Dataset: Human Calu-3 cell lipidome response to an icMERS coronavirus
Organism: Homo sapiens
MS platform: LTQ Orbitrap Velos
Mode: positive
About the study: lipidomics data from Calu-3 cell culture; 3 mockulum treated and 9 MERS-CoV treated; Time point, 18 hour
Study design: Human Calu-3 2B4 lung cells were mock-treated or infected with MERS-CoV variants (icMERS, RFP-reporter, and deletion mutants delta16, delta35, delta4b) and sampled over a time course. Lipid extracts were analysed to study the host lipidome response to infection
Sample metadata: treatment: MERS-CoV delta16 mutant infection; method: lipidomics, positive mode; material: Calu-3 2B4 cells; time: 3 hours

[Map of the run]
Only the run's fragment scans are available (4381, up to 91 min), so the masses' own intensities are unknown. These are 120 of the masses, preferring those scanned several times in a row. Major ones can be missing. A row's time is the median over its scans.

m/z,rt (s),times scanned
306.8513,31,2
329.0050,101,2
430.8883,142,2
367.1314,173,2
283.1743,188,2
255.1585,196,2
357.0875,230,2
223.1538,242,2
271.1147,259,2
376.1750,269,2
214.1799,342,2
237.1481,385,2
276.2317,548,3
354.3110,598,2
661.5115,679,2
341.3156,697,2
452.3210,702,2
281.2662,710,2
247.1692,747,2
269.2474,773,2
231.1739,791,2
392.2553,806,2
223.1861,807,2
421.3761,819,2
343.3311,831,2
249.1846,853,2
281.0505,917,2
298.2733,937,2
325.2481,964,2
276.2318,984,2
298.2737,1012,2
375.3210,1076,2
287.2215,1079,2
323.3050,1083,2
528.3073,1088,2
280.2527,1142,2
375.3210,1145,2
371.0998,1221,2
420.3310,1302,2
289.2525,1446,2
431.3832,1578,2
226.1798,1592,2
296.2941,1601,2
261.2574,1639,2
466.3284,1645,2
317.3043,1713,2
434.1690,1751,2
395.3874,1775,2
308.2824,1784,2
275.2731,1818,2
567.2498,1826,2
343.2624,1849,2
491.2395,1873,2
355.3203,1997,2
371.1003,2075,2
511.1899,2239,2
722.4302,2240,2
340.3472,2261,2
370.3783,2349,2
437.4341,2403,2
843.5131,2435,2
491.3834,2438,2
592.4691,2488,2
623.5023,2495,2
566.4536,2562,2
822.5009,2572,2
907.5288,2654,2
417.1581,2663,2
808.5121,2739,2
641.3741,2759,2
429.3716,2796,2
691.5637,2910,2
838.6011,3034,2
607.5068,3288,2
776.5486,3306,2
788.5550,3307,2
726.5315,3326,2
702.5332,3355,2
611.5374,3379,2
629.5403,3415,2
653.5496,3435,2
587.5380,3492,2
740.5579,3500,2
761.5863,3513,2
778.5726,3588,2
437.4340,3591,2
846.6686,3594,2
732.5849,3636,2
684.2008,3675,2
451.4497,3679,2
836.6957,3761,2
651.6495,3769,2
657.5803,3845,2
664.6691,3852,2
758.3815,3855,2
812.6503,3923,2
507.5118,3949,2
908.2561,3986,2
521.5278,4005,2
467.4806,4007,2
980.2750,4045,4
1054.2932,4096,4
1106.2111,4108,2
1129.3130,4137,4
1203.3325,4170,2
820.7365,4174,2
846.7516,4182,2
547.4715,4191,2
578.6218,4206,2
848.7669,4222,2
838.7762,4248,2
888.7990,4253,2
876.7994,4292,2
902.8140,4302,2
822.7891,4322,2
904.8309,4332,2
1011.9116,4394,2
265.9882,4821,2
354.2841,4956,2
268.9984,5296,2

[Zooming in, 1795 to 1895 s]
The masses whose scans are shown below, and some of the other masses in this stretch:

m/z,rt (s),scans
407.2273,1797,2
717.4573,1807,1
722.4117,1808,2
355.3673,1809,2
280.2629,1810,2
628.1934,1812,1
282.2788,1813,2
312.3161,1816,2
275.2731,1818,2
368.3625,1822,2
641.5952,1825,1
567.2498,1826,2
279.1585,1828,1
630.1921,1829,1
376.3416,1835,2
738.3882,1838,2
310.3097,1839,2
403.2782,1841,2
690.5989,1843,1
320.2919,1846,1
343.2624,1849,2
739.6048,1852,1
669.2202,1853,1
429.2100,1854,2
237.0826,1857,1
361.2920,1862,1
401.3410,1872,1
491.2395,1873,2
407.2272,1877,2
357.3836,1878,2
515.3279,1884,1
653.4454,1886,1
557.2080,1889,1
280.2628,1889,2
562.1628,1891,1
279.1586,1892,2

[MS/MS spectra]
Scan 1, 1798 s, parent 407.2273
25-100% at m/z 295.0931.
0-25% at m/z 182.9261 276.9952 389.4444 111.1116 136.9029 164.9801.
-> Composition C20H39O4S2+; not identified further. This scan alone may not settle the call. Much of the strong signal is not assigned to this ion.

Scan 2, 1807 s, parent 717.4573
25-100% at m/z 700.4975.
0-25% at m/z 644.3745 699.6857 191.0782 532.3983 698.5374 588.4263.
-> Tentative composition C42H61N4O6+. This scan alone may not settle the call. Much of the strong signal is not assigned to this ion.

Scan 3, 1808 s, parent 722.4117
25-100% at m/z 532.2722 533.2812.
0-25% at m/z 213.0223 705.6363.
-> Tentative composition C42H57N3NaO6+. This scan alone may not settle the call.

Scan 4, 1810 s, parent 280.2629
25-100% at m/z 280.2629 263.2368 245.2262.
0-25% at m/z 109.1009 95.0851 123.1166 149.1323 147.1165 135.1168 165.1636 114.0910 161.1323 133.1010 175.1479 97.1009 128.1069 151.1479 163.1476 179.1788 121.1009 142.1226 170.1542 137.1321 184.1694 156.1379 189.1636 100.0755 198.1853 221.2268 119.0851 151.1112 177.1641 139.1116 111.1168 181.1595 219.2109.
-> Losses from the precursor: NH3 to 263.2368, H2O + NH3 to 245.2262. Likely the lipid FA 18:2 amide (C18H33NO, [M+H]+).

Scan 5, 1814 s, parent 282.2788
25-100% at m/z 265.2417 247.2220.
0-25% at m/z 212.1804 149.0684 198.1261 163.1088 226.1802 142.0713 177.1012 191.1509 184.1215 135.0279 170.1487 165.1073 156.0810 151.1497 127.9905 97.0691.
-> Composition C18H36NO+; not identified further. This scan alone may not settle the call.

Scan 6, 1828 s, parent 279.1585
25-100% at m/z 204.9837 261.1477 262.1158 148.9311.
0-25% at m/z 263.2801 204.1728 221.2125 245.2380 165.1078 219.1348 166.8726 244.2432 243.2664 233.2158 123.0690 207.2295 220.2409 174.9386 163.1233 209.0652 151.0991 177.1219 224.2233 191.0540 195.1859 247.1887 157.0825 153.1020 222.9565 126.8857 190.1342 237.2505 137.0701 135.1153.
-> Losses from the precursor: H2O to 261.1477. Tentative composition C16H23O4+.

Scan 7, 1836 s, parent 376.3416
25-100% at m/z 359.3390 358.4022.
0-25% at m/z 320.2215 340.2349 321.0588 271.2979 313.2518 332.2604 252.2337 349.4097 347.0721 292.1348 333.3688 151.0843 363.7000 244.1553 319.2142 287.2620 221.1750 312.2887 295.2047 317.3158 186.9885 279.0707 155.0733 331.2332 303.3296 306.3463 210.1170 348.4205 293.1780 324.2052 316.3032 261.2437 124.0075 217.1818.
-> Tentative composition C21H46NO4+.
Chance of each structure for C21H45NO4 [M+H]+:
14% 5-(hexadecylamino)pentane-1,2,3,4-tetrol, CCCCCCCCCCCCCCCCNCC(O)C(O)C(O)CO
86% something else

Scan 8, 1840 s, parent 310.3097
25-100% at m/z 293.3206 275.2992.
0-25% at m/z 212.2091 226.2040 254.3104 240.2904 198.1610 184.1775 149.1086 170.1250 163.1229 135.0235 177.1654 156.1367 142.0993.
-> Tentative composition C20H40NO+. Much of the strong signal is not assigned to this ion.

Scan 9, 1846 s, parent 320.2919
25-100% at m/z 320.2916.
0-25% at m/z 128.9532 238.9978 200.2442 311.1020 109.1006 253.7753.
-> Composition C19H39NNaO+; not identified further. Another ion of the same compound would help confirm this.

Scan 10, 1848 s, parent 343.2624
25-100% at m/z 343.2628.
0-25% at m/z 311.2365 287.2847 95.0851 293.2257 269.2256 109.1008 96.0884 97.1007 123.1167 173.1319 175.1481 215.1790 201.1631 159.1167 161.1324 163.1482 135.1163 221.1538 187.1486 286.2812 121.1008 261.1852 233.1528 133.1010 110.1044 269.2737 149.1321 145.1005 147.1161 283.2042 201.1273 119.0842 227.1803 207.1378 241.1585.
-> Losses from the precursor: CH4O to 311.2365. Assigned ions: 311.2365 C22H31O+, 293.2257 C22H29+, 95.0851 C7H11+. Tentatively the lipid FA 22:6 methyl ester (C23H34O2, [M+H]+).

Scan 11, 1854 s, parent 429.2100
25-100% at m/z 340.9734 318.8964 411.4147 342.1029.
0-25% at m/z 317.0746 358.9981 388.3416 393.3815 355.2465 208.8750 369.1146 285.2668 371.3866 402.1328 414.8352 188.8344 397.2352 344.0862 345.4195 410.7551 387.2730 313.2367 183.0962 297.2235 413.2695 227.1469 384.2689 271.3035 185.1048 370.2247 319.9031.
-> Tentative composition C20H38NaO4S2+. Another ion of the same compound would help confirm this.

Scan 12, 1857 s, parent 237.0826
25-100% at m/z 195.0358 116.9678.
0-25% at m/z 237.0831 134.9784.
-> Likely inorganic or metal-containing ion.

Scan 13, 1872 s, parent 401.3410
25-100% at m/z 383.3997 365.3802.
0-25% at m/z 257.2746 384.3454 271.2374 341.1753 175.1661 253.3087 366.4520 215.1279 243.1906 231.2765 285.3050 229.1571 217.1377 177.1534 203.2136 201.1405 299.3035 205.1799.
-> Composition C27H45O2+; not identified further. This scan alone may not settle the call. Much of the strong signal is not assigned to this ion.

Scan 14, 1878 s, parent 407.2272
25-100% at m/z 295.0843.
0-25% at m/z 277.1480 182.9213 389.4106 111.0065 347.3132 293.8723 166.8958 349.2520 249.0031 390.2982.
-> Composition C20H39O4S2+; not identified further. This scan alone may not settle the call. Much of the strong signal is not assigned to this ion.

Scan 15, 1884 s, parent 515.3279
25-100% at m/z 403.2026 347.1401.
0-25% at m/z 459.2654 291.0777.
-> Losses from the precursor: C4H8 to 459.2654. Assigned product ions: 403.2026 C23H32O4P+, 347.1401 C19H24O4P+. C31H48O4P+; most likely C31H47O4P as [M+H]+. No structure assigned.

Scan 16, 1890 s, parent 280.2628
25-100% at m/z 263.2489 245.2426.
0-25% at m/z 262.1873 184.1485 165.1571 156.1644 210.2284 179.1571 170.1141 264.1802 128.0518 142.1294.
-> Composition C18H34NO+; not identified further. This scan alone may not settle the call. Much of the strong signal is not assigned to this ion.

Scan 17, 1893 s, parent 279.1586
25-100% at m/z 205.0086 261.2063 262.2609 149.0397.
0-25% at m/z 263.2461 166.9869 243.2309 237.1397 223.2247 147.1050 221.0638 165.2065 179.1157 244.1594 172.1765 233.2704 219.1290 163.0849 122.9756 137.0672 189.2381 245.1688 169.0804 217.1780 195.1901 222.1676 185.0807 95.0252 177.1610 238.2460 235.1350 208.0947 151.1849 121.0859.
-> Composition C16H23O4+; not identified further. This scan alone may not settle the call.

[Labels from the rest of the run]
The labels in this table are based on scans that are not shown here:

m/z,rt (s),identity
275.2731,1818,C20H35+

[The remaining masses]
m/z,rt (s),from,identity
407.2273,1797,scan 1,probably C20H39O4S2+ (the spectrum may be mixed)
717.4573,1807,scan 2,tentatively C42H61N4O6+ (the spectrum may be mixed)
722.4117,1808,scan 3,tentatively C42H57N3NaO6+
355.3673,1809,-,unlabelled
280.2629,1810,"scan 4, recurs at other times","likely FA 18:2 amide, C18H33NO [M+H]+ (perhaps background, or a peak's tail)"
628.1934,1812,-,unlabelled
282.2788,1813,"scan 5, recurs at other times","probably C18H36NO+ (perhaps background, or a peak's tail)"
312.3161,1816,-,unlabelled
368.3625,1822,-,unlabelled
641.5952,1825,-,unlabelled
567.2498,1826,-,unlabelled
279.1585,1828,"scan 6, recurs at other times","tentatively C16H23O4+ (perhaps background, or a peak's tail)"
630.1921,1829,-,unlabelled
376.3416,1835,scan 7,tentatively C21H46NO4+
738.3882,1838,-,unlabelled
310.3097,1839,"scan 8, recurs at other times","tentatively C20H40NO+ (the spectrum may be mixed) (perhaps background, or a peak's tail)"
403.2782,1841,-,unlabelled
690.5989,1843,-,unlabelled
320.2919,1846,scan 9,probably C19H39NNaO+
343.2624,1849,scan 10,"tentatively FA 22:6 methyl ester, C23H34O2 [M+H]+"
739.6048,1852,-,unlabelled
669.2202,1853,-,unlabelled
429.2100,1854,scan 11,tentatively C20H38NaO4S2+
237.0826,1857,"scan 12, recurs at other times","probably an inorganic or metal-containing ion (perhaps background, or a peak's tail)"
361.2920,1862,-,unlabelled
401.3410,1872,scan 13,probably C27H45O2+ (the spectrum may be mixed)
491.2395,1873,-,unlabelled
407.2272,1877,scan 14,probably C20H39O4S2+ (the spectrum may be mixed)
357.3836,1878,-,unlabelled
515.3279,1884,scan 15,probably C31H47O4P [M+H]+
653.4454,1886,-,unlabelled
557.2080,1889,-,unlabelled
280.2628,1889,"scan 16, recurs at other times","probably C18H34NO+ (the spectrum may be mixed) (perhaps background, or a peak's tail)"
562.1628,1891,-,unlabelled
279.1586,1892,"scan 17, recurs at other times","probably C16H23O4+ (perhaps background, or a peak's tail)"